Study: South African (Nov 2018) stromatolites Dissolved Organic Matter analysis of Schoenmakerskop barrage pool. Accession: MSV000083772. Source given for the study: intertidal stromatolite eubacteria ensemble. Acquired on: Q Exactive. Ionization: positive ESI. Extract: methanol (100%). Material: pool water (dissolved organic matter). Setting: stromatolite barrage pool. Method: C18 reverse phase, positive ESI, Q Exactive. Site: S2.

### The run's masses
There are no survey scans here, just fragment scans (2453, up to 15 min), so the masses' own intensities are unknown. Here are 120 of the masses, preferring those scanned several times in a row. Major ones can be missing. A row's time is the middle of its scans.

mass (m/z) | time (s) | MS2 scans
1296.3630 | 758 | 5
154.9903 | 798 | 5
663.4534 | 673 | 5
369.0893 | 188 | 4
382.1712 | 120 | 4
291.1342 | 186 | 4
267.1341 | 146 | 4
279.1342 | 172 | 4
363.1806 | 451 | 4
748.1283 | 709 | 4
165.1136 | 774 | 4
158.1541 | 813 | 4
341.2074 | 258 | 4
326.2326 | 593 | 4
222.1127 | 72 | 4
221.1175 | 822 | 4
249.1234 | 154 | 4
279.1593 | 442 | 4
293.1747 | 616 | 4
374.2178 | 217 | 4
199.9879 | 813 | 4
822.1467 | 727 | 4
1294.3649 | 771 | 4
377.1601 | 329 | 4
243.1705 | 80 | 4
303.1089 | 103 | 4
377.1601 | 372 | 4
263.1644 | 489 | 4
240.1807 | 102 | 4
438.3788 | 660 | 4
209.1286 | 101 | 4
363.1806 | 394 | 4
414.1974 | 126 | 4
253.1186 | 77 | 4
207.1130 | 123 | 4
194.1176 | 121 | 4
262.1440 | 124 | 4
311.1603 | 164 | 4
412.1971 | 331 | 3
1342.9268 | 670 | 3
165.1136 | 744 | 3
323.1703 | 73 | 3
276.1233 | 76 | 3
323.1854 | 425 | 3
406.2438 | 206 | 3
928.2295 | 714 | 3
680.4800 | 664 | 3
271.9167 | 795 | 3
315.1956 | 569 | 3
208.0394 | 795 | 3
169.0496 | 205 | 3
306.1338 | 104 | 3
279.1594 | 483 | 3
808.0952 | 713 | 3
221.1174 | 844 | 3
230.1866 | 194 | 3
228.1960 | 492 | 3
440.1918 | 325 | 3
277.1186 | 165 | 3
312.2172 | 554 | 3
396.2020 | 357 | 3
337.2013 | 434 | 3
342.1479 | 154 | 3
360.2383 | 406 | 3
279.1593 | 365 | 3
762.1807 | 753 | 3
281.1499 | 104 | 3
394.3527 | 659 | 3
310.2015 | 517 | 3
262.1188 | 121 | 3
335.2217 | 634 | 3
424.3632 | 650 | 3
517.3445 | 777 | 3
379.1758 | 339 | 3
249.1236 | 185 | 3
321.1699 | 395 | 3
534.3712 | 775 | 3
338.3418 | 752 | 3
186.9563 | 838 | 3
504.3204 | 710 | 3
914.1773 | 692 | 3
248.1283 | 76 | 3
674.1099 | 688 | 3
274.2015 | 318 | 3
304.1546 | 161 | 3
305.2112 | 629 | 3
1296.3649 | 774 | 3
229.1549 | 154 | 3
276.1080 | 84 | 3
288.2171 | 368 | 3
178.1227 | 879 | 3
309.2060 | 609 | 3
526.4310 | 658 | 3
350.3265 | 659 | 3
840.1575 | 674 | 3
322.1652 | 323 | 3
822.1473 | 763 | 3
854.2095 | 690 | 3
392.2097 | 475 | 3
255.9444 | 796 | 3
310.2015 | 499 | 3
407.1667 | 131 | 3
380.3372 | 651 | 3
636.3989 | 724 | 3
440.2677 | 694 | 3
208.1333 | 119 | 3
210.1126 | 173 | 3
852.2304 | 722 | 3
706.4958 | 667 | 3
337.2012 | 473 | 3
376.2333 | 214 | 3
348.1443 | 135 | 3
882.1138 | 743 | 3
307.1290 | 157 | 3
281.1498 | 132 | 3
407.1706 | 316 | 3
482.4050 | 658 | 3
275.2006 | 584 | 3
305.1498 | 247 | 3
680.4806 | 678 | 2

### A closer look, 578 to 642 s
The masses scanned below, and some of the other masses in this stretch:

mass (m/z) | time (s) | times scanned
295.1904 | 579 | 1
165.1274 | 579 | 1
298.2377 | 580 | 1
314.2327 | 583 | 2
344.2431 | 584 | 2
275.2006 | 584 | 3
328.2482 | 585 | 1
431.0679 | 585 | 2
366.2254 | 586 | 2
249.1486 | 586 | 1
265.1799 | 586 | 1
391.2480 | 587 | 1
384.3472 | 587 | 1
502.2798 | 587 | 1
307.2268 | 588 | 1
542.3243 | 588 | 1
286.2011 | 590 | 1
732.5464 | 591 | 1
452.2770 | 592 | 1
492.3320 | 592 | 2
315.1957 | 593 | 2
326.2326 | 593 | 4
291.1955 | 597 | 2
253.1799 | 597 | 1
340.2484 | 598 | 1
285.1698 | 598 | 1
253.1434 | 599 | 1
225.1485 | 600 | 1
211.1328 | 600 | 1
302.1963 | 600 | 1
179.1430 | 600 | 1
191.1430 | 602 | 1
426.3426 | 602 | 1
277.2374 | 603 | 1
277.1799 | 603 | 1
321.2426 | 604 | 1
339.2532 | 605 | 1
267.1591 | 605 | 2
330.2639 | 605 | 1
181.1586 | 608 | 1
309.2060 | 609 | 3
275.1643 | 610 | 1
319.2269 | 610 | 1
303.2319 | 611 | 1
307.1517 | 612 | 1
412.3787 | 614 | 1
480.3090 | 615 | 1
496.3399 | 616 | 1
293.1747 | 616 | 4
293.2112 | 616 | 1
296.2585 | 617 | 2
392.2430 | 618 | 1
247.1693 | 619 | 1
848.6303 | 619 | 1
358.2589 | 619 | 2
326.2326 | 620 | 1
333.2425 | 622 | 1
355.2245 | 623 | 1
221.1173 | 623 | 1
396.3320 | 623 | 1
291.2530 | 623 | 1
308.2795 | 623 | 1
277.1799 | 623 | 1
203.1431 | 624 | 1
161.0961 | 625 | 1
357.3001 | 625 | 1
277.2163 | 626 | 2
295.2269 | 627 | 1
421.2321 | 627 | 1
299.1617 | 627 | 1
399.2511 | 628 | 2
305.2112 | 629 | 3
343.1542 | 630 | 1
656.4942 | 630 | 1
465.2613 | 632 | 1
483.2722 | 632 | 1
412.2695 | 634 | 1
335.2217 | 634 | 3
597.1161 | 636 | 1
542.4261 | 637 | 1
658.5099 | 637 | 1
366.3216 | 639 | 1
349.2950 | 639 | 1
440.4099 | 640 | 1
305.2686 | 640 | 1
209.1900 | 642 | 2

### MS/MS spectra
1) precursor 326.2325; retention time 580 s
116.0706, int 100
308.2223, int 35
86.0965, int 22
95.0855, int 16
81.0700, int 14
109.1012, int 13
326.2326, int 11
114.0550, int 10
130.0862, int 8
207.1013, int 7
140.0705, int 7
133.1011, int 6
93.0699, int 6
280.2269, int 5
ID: Ion C18H32NO4+, likely [M+H]+ of C18H31NO4; structure open.
Assigned peaks:
- 326.2326 C18H32NO4+ (precursor)
- 308.2223 C18H30NO3+ loss of H2O
- 280.2269 C17H30NO2+ loss of CH2O2
- 140.0705 C7H10NO2+
- 133.1011 C10H13+
- 130.0862 C6H12NO2+
- 116.0706 C5H10NO2+
- 114.0550 C5H8NO2+
- 109.1012 C8H13+
- 95.0855 C7H11+
- 93.0699 C7H9+
- 86.0965 C5H12N+
- 81.0700 C6H9+

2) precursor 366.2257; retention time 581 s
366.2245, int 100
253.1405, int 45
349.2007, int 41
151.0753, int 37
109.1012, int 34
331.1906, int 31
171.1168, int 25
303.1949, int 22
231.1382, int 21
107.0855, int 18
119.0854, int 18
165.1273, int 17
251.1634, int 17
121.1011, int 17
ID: Ion formula C18H33NNaO5+; adduct and structure open. Another ion of the same compound would help confirm this.
Assigned peaks:
- 366.2245 C18H33NNaO5+ (precursor)
- 253.1405 C12H22NaO4+
- 251.1634 C15H23O3+
- 231.1382 C15H19O2+
- 171.1168 C13H15+
- 165.1273 C11H17O+
- 151.0753 C9H11O2+
- 119.0854 C9H11+
- 109.1012 C8H13+
- 107.0855 C8H11+

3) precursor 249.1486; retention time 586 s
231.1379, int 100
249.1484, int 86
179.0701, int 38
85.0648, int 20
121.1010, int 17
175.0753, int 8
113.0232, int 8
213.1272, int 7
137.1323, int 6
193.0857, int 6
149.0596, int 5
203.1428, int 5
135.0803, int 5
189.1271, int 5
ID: Ion C15H21O3+, likely [M+H]+ of C15H20O3; structure open.
Assigned peaks:
- 249.1484 C15H21O3+ (precursor)
- 231.1379 C15H19O2+ loss of H2O
- 213.1272 C15H17O+ loss of 2 H2O
- 203.1428 C14H19O+ loss of CH2O2
- 193.0857 C11H13O3+ loss of C4H8
- 189.1271 C13H17O+ loss of C2H4O2
- 179.0701 C10H11O3+ loss of C5H10
- 175.0753 C11H11O2+ loss of C4H10O
- 149.0596 C9H9O2+
- 137.1323 C10H17+
- 135.0803 C9H11O+
- 113.0232 C5H5O3+
- 85.0648 C5H9O+

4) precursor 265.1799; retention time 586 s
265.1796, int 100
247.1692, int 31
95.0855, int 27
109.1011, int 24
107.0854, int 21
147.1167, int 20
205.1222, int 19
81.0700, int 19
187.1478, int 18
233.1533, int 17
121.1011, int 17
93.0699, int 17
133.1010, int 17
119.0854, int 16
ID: Ion formula C16H25O3+; adduct and structure open.
Assigned peaks:
- 265.1796 C16H25O3+ (precursor)
- 247.1692 C16H23O2+ loss of H2O
- 233.1533 C15H21O2+ loss of CH4O
- 205.1222 C13H17O2+ loss of C3H8O
- 187.1478 C14H19+ loss of C2H6O3
- 147.1167 C11H15+
- 133.1010 C10H13+
- 119.0854 C9H11+
- 109.1011 C8H13+
- 107.0854 C8H11+
- 95.0855 C7H11+
- 93.0699 C7H9+
- 81.0700 C6H9+

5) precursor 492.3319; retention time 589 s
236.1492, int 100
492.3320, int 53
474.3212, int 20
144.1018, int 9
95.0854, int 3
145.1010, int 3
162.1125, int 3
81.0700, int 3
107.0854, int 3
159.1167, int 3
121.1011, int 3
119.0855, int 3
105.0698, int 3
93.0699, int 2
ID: Level 3: LDGTS 18:5 | C28H45NO6 | [M+H]+.
Assigned peaks:
- 492.3320 C28H46NO6+ (precursor)
- 474.3212 C28H44NO5+ loss of H2O
- 236.1492 C10H22NO5+
- 144.1018 C7H14NO2+

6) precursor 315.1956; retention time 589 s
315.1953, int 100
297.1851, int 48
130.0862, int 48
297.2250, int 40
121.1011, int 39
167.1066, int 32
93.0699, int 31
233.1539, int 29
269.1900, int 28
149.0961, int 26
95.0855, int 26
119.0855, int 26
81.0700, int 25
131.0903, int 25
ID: Ion formula C20H27O3+; adduct and structure open.
Assigned peaks:
- 315.1953 C20H27O3+ (precursor)
- 297.1851 C20H25O2+ loss of H2O
- 269.1900 C19H25O+ loss of CH2O2
- 233.1539 C15H21O2+ loss of C5H6O
- 167.1066 C10H15O2+
- 149.0961 C10H13O+
- 119.0855 C9H11+
- 95.0855 C7H11+
- 93.0699 C7H9+
- 81.0700 C6H9+

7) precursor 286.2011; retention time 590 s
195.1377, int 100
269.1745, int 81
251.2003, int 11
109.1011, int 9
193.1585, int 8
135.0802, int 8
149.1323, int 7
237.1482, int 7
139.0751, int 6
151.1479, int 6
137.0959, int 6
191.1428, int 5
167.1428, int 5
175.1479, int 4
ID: Ion formula C15H28NO4+; adduct and structure open.
Assigned peaks:
- 269.1745 C15H25O4+ loss of NH3
- 237.1482 C14H21O3+
- 195.1377 C12H19O2+ loss of C3H9NO2
- 193.1585 C13H21O+ loss of C2H7NO3
- 191.1428 C13H19O+
- 167.1428 C11H19O+
- 151.1479 C11H19+
- 149.1323 C11H17+
- 139.0751 C8H11O2+
- 137.0959 C9H13O+
- 135.0802 C9H11O+
- 109.1011 C8H13+

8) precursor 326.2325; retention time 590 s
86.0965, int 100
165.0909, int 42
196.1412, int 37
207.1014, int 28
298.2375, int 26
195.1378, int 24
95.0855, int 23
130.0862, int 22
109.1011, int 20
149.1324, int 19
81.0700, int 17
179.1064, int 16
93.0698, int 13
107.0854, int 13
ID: Ion C18H32NO4+, likely [M+H]+ of C18H31NO4; structure open.
Assigned peaks:
- 298.2375 C17H32NO3+ loss of CO
- 195.1378 C12H19O2+
- 179.1064 C11H15O2+
- 165.0909 C10H13O2+
- 149.1324 C11H17+
- 130.0862 C6H12NO2+
- 109.1011 C8H13+
- 107.0854 C8H11+
- 95.0855 C7H11+
- 93.0698 C7H9+
- 86.0965 C5H12N+
- 81.0700 C6H9+

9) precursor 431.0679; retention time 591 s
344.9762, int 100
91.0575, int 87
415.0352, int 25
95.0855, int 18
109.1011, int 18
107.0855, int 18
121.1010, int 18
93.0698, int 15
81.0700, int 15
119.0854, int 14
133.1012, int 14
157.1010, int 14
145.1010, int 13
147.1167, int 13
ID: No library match. No confident formula. By mass alone: 157.1010 C12H13+, 147.1167 C11H15+, 145.1010 C11H13+, 133.1012 C10H13+, 119.0854 C9H11+, 109.1011 C8H13+, 107.0855 C8H11+, 95.0855 C7H11+, 93.0698 C7H9+, 81.0700 C6H9+.

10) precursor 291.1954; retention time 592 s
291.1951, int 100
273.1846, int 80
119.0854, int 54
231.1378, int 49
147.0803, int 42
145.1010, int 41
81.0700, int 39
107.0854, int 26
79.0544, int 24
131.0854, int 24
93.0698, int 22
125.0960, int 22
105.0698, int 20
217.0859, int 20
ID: Ion formula C18H27O3+; adduct and structure open.
Assigned peaks:
- 291.1951 C18H27O3+ (precursor)
- 273.1846 C18H25O2+ loss of H2O
- 231.1378 C15H19O2+ loss of C3H8O
- 147.0803 C10H11O+
- 145.1010 C11H13+
- 131.0854 C10H11+
- 125.0960 C8H13O+
- 119.0854 C9H11+
- 107.0854 C8H11+
- 105.0698 C8H9+
- 93.0698 C7H9+
- 81.0700 C6H9+
- 79.0544 C6H7+

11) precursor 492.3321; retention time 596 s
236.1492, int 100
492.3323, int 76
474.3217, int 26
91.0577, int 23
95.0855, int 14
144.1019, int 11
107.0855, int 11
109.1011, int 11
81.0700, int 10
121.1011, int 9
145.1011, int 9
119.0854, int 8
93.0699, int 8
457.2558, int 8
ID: [M+H]+ of LDGTS 18:5, C28H45NO6 (rule-based lipid annotation).
Assigned peaks:
- 492.3323 C28H46NO6+ (precursor)
- 474.3217 C28H44NO5+ loss of H2O
- 236.1492 C10H22NO5+
- 145.1011 C11H13+
- 144.1019 C7H14NO2+
- 119.0854 C9H11+
- 109.1011 C8H13+
- 107.0855 C8H11+
- 95.0855 C7H11+
- 93.0699 C7H9+
- 81.0700 C6H9+

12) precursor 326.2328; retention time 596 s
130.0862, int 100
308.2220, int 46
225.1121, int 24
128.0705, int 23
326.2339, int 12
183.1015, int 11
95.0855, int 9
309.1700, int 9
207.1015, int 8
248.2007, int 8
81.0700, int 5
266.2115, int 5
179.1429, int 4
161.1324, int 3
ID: Ion formula C18H32NO4+; adduct and structure open.
Assigned peaks:
- 326.2339 C18H32NO4+ (precursor)
- 308.2220 C18H30NO3+ loss of H2O
- 266.2115 C16H28NO2+ loss of C2H4O2
- 248.2007 C16H26NO+ loss of C2H6O3
- 225.1121 C12H17O4+
- 183.1015 C10H15O3+
- 130.0862 C6H12NO2+
- 128.0705 C6H10NO2+
- 95.0855 C7H11+
- 81.0700 C6H9+

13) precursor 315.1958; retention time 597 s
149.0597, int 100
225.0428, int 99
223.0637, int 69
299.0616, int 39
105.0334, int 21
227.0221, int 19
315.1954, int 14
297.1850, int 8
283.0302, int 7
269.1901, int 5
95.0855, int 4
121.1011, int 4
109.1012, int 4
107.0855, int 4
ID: Ion formula C20H27O3+; adduct and structure open. Much of the strong signal is not assigned to this ion.

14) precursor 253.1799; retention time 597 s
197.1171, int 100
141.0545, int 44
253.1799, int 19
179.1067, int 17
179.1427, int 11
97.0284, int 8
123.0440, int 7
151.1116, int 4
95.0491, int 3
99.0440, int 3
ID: Ion C15H25O3+, likely [M+H]+ of C15H24O3; structure open.
Candidates for C15H24O3 [M+H]+, with the chance of each:
- 5,7-ditert-butyl-8-oxabicyclo[3.2.1]octane-3,6-dione, CC(C)(C)C1C(=O)C2(C(C)(C)C)CC(=O)CC1O2 0.09
- CC(C)(C)CC(=O)C=CC=CC(=O)OC(C)(C)C (in silico) 0.04
- something else 0.87
Assigned peaks:
- 253.1799 C15H25O3+ (precursor)
- 197.1171 C11H17O3+ loss of C4H8
- 179.1427 C12H19O+ loss of C3H6O2
- 179.1067 C11H15O2+ loss of C4H10O
- 141.0545 C7H9O3+
- 123.0440 C7H7O2+
- 97.0284 C5H5O2+

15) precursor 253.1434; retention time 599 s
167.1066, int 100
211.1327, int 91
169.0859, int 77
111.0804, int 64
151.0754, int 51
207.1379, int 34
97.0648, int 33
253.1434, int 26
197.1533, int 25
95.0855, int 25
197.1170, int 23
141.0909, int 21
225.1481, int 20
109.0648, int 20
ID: Ion formula C14H21O4+; adduct and structure open.
Assigned peaks:
- 253.1434 C14H21O4+ (precursor)
- 225.1481 C13H21O3+ loss of CO
- 211.1327 C12H19O3+ loss of C2H2O
- 207.1379 C13H19O2+ loss of CH2O2
- 197.1533 C12H21O2+ loss of C2O2
- 197.1170 C11H17O3+ loss of C3H4O
- 169.0859 C9H13O3+ loss of C5H8O
- 167.1066 C10H15O2+ loss of C4H6O2
- 151.0754 C9H11O2+
- 141.0909 C8H13O2+
- 111.0804 C7H11O+
- 109.0648 C7H9O+
- 97.0648 C6H9O+
- 95.0855 C7H11+

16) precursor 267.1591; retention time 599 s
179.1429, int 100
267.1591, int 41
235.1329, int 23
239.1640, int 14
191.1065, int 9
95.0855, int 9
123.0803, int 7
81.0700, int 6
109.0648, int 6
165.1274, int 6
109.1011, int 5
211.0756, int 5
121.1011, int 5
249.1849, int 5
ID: Ion formula C15H23O4+; adduct and structure open.
Assigned peaks:
- 267.1591 C15H23O4+ (precursor)
- 239.1640 C14H23O3+ loss of CO
- 235.1329 C14H19O3+ loss of CH4O
- 191.1065 C12H15O2+ loss of C3H8O2
- 179.1429 C12H19O+ loss of C3H4O3
- 165.1274 C11H17O+
- 123.0803 C8H11O+
- 109.1011 C8H13+
- 109.0648 C7H9O+
- 95.0855 C7H11+
- 81.0700 C6H9+

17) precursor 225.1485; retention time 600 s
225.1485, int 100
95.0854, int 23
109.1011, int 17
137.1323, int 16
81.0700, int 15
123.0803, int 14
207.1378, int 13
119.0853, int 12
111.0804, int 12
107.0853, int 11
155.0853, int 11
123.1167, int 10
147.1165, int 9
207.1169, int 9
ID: Ion formula C13H21O3+; adduct and structure open.
Assigned peaks:
- 225.1485 C13H21O3+ (precursor)
- 207.1378 C13H19O2+ loss of H2O
- 155.0853 C12H11+
- 147.1165 C11H15+ loss of C2H6O3
- 137.1323 C10H17+ loss of C3H4O3
- 123.1167 C9H15+
- 123.0803 C8H11O+
- 119.0853 C9H11+
- 111.0804 C7H11O+
- 109.1011 C8H13+
- 107.0853 C8H11+
- 95.0854 C7H11+
- 81.0700 C6H9+

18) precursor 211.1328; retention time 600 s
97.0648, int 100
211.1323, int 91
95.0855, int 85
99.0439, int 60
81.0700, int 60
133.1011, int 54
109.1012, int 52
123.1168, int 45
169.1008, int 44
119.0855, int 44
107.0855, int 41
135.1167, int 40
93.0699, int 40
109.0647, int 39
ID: Ion formula C12H19O3+; adduct and structure open.
Assigned peaks:
- 211.1323 C12H19O3+ (precursor)
- 135.1167 C10H15+ loss of C2H4O3
- 133.1011 C10H13+ loss of C2H6O3
- 123.1168 C9H15+ loss of C3H4O3
- 119.0855 C9H11+ loss of C3H8O3
- 109.1012 C8H13+
- 109.0647 C7H9O+
- 107.0855 C8H11+
- 99.0439 C5H7O2+
- 97.0648 C6H9O+
- 95.0855 C7H11+
- 93.0699 C7H9+
- 81.0700 C6H9+

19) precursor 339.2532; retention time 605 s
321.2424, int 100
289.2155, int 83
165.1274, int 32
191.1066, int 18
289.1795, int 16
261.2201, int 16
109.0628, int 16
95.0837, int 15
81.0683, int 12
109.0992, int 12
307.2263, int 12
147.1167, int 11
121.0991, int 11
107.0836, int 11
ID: Ion C20H35O4+, likely [M+H]+ of C20H34O4; structure open. A better scan would help confirm this.
Candidates for C20H34O4 [M+H]+, with the chance of each:
- aphidicolin, CC1(CO)C(O)CCC2(C)C1CCC1CC3CC12CCC3(O)CO 0.14
- Sterebin E, CC(C=CC1C(C)(O)C(O)C(O)C2C(C)(C)CCCC21C)=CCO 0.04
- sinulariol J, CC(C)C12C=CC(C)(O)CCC=C(CO)CCC(O1)C(C)(O)CC2 0.03
- something else 0.79
Assigned peaks:
- 321.2424 C20H33O3+ loss of H2O
- 307.2263 C19H31O3+ loss of CH4O
- 289.2155 C19H29O2+
- 165.1274 C11H17O+
- 147.1167 C11H15+

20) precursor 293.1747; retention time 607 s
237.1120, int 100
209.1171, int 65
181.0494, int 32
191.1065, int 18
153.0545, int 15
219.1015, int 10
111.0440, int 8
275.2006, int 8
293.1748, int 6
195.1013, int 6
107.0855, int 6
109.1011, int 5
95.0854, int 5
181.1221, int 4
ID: Ion C17H25O4+, likely [M+H]+ of C17H24O4; structure open.
Assigned peaks:
- 293.1748 C17H25O4+ (precursor)
- 237.1120 C13H17O4+ loss of C4H8
- 219.1015 C13H15O3+ loss of C4H10O
- 209.1171 C12H17O3+ loss of C5H8O
- 195.1013 C11H15O3+ loss of C6H10O
- 191.1065 C12H15O2+
- 181.1221 C11H17O2+
- 181.0494 C9H9O4+
- 153.0545 C8H9O3+
- 111.0440 C6H7O2+
- 109.1011 C8H13+
- 107.0855 C8H11+
- 95.0854 C7H11+

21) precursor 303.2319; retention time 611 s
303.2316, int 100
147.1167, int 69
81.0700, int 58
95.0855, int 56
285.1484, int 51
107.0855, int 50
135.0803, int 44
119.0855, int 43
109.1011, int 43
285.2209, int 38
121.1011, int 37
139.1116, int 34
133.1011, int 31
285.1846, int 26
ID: Ion formula C20H31O2+; adduct and structure open.
Assigned peaks:
- 303.2316 C20H31O2+ (precursor)
- 285.2209 C20H29O+ loss of H2O
- 147.1167 C11H15+
- 139.1116 C9H15O+
- 135.0803 C9H11O+
- 133.1011 C10H13+
- 119.0855 C9H11+
- 109.1011 C8H13+
- 107.0855 C8H11+
- 95.0855 C7H11+
- 81.0700 C6H9+

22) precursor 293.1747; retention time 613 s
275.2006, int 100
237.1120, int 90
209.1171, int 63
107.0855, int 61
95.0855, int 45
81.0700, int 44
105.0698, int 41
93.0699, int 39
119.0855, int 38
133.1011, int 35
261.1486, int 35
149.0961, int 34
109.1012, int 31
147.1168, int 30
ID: Ion formula C17H25O4+; adduct and structure open.
Assigned peaks:
- 261.1486 C16H21O3+ loss of CH4O
- 237.1120 C13H17O4+ loss of C4H8
- 209.1171 C12H17O3+ loss of C5H8O
- 149.0961 C10H13O+
- 147.1168 C11H15+
- 133.1011 C10H13+
- 119.0855 C9H11+
- 109.1012 C8H13+
- 107.0855 C8H11+
- 105.0698 C8H9+
- 95.0855 C7H11+
- 93.0699 C7H9+
- 81.0700 C6H9+

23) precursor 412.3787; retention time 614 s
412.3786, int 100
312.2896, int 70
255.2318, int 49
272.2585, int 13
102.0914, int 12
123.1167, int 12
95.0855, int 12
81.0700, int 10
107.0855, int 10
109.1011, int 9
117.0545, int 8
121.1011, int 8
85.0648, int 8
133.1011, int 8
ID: Ion C25H50NO3+, likely [M+H]+ of C25H49NO3; structure open.
Candidates for C25H49NO3 [M+H]+, with the chance of each:
- CCCCCCCCCCCCCC(=O)OCCN1C(C)(C)CC(O)CC1(C)C (in silico) 0.19
- something else 0.81
Assigned peaks:
- 412.3786 C25H50NO3+ (precursor)
- 312.2896 C19H38NO2+
- 272.2585 C16H34NO2+
- 255.2318 C16H31O2+
- 133.1011 C10H13+
- 123.1167 C9H15+
- 117.0545 C5H9O3+
- 109.1011 C8H13+
- 107.0855 C8H11+
- 102.0914 C5H12NO+
- 95.0855 C7H11+
- 85.0648 C5H9O+
- 81.0700 C6H9+

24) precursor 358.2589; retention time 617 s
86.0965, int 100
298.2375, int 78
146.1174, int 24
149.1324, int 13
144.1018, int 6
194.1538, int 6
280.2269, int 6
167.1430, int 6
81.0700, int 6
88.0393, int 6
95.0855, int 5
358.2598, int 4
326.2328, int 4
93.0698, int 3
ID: Ion formula C19H36NO5+; adduct and structure open.
Assigned peaks:
- 358.2598 C19H36NO5+ (precursor)
- 326.2328 C18H32NO4+ loss of CH4O
- 298.2375 C17H32NO3+ loss of C2H4O2
- 280.2269 C17H30NO2+ loss of C2H6O3
- 194.1538 C12H20NO+
- 167.1430 C11H19O+
- 149.1324 C11H17+
- 146.1174 C7H16NO2+
- 144.1018 C7H14NO2+
- 95.0855 C7H11+
- 88.0393 C3H6NO2+
- 86.0965 C5H12N+
- 81.0700 C6H9+

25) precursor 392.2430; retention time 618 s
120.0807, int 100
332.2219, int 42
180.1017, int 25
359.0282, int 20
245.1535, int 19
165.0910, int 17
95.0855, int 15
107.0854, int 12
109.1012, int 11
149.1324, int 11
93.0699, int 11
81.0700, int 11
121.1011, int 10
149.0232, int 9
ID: Ion C22H34NO5+, likely [M+H]+ of C22H33NO5; structure open.
Assigned peaks:
- 332.2219 C20H30NO3+ loss of C2H4O2
- 245.1535 C16H21O2+
- 180.1017 C10H14NO2+
- 165.0910 C10H13O2+
- 149.1324 C11H17+
- 149.0232 C8H5O3+
- 120.0807 C8H10N+
- 109.1012 C8H13+
- 107.0854 C8H11+
- 95.0855 C7H11+
- 93.0699 C7H9+
- 81.0700 C6H9+

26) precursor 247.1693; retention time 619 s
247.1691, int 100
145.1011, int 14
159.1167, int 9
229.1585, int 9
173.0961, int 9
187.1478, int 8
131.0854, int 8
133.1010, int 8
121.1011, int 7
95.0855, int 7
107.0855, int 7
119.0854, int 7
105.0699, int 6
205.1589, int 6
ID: Ion formula C16H23O2+; adduct and structure open.
Assigned peaks:
- 247.1691 C16H23O2+ (precursor)
- 229.1585 C16H21O+ loss of H2O
- 205.1589 C14H21O+ loss of C2H2O
- 187.1478 C14H19+ loss of C2H4O2
- 173.0961 C12H13O+ loss of C4H10O
- 159.1167 C12H15+ loss of C4H8O2
- 145.1011 C11H13+
- 133.1010 C10H13+
- 131.0854 C10H11+
- 119.0854 C9H11+
- 107.0855 C8H11+
- 105.0699 C8H9+
- 95.0855 C7H11+

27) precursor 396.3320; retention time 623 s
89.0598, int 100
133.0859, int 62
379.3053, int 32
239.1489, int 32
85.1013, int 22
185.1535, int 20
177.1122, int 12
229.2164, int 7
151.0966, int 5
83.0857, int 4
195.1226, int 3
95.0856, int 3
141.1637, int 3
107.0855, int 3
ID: Ion C20H46NO6+, likely [M+NH4]+ of C20H42O6; structure open.
Candidates for C20H42O6 [M+NH4]+, with the chance of each:
- 2-[2-[2-[2-(2-decoxyethoxy)ethoxy]ethoxy]ethoxy]ethanol, CCCCCCCCCCOCCOCCOCCOCCOCCO 0.52
- CCCCC(C)CCCCOCCOCCOCCOCCOCCO 0.06
- CCCCCCC(C)CCOCCOCCOCCOCCOCCO 0.05
- CC(C)CCCCCCCOCCOCCOCCOCCOCCO 0.04
- CCCCCC(C)CCCOCCOCCOCCOCCOCCO 0.04
- something else 0.29
Assigned peaks:
- 379.3053 C20H43O6+ loss of NH3
- 239.1489 C10H23O6+
- 185.1535 C11H21O2+
- 177.1122 C8H17O4+
- 151.0966 C6H15O4+
- 133.0859 C6H13O3+
- 89.0598 C4H9O2+
- 85.1013 C6H13+

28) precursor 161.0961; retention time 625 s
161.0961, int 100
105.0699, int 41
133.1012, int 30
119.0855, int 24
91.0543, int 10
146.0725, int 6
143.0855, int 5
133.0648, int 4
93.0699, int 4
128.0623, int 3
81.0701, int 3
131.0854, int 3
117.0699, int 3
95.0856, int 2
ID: Ion formula C11H13O+; adduct and structure open.
Assigned peaks:
- 161.0961 C11H13O+ (precursor)
- 146.0725 C10H10O+•
- 143.0855 C11H11+ loss of H2O
- 133.1012 C10H13+ loss of CO
- 133.0648 C9H9O+ loss of C2H4
- 131.0854 C10H11+ loss of CH2O
- 119.0855 C9H11+ loss of C2H2O
- 117.0699 C9H9+ loss of C2H4O
- 105.0699 C8H9+ loss of C3H4O
- 95.0856 C7H11+ loss of C4H2O
- 93.0699 C7H9+ loss of C4H4O
- 91.0543 C7H7+ loss of C4H6O
- 81.0701 C6H9+ loss of C5H4O

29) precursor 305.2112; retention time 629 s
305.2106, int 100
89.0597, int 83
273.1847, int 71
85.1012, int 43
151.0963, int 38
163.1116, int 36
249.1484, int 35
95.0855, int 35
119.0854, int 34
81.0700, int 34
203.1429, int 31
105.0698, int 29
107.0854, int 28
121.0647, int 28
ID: Ion C19H29O3+, likely [M+H]+ of C19H28O3; structure open.
Assigned peaks:
- 305.2106 C19H29O3+ (precursor)
- 273.1847 C18H25O2+ loss of CH4O
- 249.1484 C15H21O3+ loss of C4H8
- 203.1429 C14H19O+
- 163.1116 C11H15O+
- 121.0647 C8H9O+
- 119.0854 C9H11+
- 107.0854 C8H11+
- 105.0698 C8H9+
- 95.0855 C7H11+
- 85.1012 C6H13+
- 81.0700 C6H9+

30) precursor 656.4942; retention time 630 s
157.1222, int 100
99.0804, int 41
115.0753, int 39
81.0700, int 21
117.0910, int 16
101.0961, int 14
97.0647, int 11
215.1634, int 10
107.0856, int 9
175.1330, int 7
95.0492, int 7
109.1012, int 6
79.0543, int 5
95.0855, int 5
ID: Ion C33H70NO11+, likely [M+NH4]+ of C33H66O11; structure open. Class: Organooxygen compounds.
Candidates for C33H66O11 [M+NH4]+, with the chance of each:
- C=CCOCC(C)OCC(C)OCC(C)OCC(C)OCC(C)OCC(C)OCC(C)OCC(C)OCC(C)OCC(C)O (in silico) 0.15
- C=CCOC(C)COC(C)COC(C)COC(C)COC(C)COC(C)COC(C)COC(C)COC(C)COC(C)CO (in silico) 0.05
- something else 0.80
Assigned peaks:
- 215.1634 C12H23O3+
- 175.1330 C9H19O3+
- 157.1222 C9H17O2+
- 117.0910 C6H13O2+
- 115.0753 C6H11O2+
- 109.1012 C8H13+
- 107.0856 C8H11+
- 101.0961 C6H13O+
- 99.0804 C6H11O+
- 97.0647 C6H9O+
- 95.0855 C7H11+
- 95.0492 C6H7O+
- 81.0700 C6H9+
- 79.0543 C6H7+

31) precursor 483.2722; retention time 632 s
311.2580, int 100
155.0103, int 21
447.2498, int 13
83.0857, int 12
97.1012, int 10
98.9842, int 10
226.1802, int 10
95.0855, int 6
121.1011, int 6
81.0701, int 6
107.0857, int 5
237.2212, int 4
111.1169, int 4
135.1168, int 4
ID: Ion C22H44O9P+, likely [M+H]+ of C22H43O9P; structure open. Class: Glycerophospholipids.
Assigned peaks:
- 447.2498 C22H40O7P+ loss of 2 H2O
- 311.2580 C19H35O3+
- 237.2212 C16H29O+
- 155.0103 C3H8O5P+
- 135.1168 C10H15+
- 111.1169 C8H15+
- 107.0857 C8H11+
- 98.9842 H4O4P+
- 97.1012 C7H13+
- 95.0855 C7H11+
- 83.0857 C6H11+
- 81.0701 C6H9+

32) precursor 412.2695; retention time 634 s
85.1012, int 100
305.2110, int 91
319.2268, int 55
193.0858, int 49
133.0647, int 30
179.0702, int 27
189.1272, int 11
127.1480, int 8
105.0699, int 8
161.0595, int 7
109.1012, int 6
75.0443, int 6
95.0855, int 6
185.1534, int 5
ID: Ion formula C22H38NO6+; adduct and structure open.
Assigned peaks:
- 319.2268 C20H31O3+ loss of C2H7NO3
- 305.2110 C19H29O3+
- 193.0858 C11H13O3+
- 189.1272 C13H17O+
- 185.1534 C11H21O2+
- 179.0702 C10H11O3+
- 161.0595 C10H9O2+
- 133.0647 C9H9O+
- 127.1480 C9H19+
- 109.1012 C8H13+
- 105.0699 C8H9+
- 95.0855 C7H11+
- 85.1012 C6H13+
- 75.0443 C3H7O2+

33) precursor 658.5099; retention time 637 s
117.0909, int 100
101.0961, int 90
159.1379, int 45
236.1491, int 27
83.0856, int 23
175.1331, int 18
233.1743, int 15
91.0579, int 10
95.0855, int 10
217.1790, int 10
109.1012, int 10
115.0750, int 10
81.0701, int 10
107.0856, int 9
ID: Ion formula C33H72NO11+; adduct and structure open.
Assigned peaks:
- 236.1491 C10H22NO5+
- 233.1743 C12H25O4+
- 217.1790 C12H25O3+
- 175.1331 C9H19O3+
- 159.1379 C9H19O2+
- 117.0909 C6H13O2+
- 115.0750 C6H11O2+
- 109.1012 C8H13+
- 107.0856 C8H11+
- 101.0961 C6H13O+
- 95.0855 C7H11+
- 83.0856 C6H11+
- 81.0701 C6H9+

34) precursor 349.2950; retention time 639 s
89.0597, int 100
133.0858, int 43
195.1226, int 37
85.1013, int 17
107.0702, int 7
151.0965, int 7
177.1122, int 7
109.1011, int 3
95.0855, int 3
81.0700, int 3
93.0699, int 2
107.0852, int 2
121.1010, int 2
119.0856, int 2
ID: Ion C19H41O5+, likely [M+H]+ of C19H40O5; structure open.
Assigned peaks:
- 195.1226 C8H19O5+
- 151.0965 C6H15O4+
- 107.0702 C4H11O3+
- 85.1013 C6H13+

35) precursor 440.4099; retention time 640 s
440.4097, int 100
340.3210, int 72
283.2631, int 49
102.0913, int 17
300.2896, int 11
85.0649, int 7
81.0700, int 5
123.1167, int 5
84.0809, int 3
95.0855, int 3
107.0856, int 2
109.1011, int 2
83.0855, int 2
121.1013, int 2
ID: Ion C27H54NO3+, likely [M+H]+ of C27H53NO3; structure open.
Candidates for C27H53NO3 [M+H]+, with the chance of each:
- CCCCCCCCCCCCCCCC(=O)OCCN1C(C)(C)CC(O)CC1(C)C (in silico) 0.20
- something else 0.80
Assigned peaks:
- 440.4097 C27H54NO3+ (precursor)
- 340.3210 C21H42NO2+
- 300.2896 C18H38NO2+
- 283.2631 C18H35O2+
- 123.1167 C9H15+
- 102.0913 C5H12NO+
- 95.0855 C7H11+
- 85.0649 C5H9O+
- 84.0809 C5H10N+
- 81.0700 C6H9+

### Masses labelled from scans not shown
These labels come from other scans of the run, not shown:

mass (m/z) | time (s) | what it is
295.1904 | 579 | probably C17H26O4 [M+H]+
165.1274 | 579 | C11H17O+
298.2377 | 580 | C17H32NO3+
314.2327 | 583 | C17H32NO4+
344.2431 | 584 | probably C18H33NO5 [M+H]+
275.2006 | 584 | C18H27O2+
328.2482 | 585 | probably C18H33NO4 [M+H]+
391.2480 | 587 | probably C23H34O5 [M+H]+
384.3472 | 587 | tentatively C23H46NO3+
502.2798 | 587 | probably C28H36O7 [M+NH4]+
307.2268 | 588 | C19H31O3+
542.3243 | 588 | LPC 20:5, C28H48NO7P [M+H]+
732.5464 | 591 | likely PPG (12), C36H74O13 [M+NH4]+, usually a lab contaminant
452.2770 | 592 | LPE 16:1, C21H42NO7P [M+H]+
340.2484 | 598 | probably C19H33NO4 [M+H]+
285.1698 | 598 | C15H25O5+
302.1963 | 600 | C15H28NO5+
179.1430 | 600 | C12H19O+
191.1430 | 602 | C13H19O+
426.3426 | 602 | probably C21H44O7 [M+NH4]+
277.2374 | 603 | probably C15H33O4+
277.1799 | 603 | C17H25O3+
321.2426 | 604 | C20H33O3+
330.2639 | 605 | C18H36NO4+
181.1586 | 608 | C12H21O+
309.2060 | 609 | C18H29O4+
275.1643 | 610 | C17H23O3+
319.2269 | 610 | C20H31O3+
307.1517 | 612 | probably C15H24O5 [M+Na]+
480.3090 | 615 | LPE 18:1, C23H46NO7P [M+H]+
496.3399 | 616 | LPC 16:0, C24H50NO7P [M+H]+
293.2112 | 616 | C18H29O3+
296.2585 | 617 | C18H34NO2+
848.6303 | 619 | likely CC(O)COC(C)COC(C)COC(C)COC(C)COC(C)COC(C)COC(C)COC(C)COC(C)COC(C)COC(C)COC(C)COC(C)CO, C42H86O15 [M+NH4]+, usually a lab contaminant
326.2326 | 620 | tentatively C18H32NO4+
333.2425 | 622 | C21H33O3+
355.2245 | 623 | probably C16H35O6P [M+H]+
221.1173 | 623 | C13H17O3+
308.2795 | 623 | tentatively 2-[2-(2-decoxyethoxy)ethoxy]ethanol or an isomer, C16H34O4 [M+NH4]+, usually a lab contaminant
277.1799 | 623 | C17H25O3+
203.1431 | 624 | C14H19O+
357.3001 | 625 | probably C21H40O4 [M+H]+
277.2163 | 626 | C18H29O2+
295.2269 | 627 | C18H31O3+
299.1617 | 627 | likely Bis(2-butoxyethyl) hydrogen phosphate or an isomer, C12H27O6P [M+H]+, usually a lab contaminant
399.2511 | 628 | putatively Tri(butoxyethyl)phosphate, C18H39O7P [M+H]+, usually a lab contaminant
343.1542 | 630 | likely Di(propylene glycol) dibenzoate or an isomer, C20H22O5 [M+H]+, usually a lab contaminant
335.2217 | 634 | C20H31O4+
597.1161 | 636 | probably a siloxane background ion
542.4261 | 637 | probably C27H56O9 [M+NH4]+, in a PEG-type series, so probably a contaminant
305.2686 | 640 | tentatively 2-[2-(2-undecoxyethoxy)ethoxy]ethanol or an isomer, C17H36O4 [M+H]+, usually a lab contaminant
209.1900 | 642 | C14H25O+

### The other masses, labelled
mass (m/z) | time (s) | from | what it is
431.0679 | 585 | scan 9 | unknown
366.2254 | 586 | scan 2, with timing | probably [M+Na]+ of the molecule that gives 344.2431 (C18H33NO5)
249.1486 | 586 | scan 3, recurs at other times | probably C15H20O3 [M+H]+ (perhaps background, or a peak's tail)
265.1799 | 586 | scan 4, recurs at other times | C16H25O3+ (perhaps background, or a peak's tail)
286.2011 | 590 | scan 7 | C15H28NO4+
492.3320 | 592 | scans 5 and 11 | LDGTS 18:5, C28H45NO6 [M+H]+
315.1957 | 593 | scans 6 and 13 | C20H27O3+
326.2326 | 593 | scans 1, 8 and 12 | probably C18H31NO4 [M+H]+
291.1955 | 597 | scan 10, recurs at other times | C18H27O3+ (perhaps background, or a peak's tail)
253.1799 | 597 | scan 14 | probably C15H24O3 [M+H]+
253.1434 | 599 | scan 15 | C14H21O4+
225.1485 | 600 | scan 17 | C13H21O3+
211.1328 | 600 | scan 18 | C12H19O3+
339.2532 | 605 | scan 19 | probably C20H34O4 [M+H]+
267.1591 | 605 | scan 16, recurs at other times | C15H23O4+ (perhaps background, or a peak's tail)
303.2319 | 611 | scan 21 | C20H31O2+
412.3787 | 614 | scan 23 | probably C25H49NO3 [M+H]+
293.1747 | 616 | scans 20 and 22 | probably C17H24O4 [M+H]+
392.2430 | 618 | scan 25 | probably C22H33NO5 [M+H]+
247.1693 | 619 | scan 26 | C16H23O2+
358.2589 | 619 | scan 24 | C19H36NO5+
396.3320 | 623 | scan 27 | probably C20H42O6 [M+NH4]+
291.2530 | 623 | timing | probably [M+H]+ of the molecule that gives 308.2795 (tentatively 2-[2-(2-decoxyethoxy)ethoxy]ethanol or an isomer), usually a lab contaminant
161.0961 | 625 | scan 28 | C11H13O+
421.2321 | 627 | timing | probably [M+Na]+ of the molecule that gives 399.2511 (putatively Tri(butoxyethyl)phosphate), usually a lab contaminant
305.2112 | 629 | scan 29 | probably C19H28O3 [M+H]+
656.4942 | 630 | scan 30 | probably C33H66O11 [M+NH4]+
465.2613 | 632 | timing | probably [M+H-H2O]+ of the molecule that gives 483.2722 (C22H43O9P)
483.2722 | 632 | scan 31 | probably C22H43O9P [M+H]+
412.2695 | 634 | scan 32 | C22H38NO6+
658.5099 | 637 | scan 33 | C33H72NO11+
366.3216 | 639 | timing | probably [M+NH4]+ of the molecule that gives 349.2950 (C19H40O5)
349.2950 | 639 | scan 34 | probably C19H40O5 [M+H]+
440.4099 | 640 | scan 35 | probably C27H53NO3 [M+H]+

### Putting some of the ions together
- At 584 s, 2 masses probably come from one molecule, C18H33NO5: 344.2431 [M+H]+ and 366.2254 [M+Na]+.
- At 623 s, 2 masses probably come from one molecule, tentatively 2-[2-(2-decoxyethoxy)ethoxy]ethanol or an isomer (C16H34O4), usually a lab contaminant: 308.2795 [M+NH4]+ and 291.2530 [M+H]+.
- At 628 s, 2 masses probably come from one molecule, putatively Tri(butoxyethyl)phosphate (C18H39O7P), usually a lab contaminant: 399.2511 [M+H]+ and 421.2321 [M+Na]+.
- At 632 s, 2 masses probably come from one molecule, C22H43O9P: 483.2722 [M+H]+ and 465.2613 [M+H-H2O]+.
- At 639 s, 2 masses probably come from one molecule, C19H40O5: 349.2950 [M+H]+ and 366.3216 [M+NH4]+.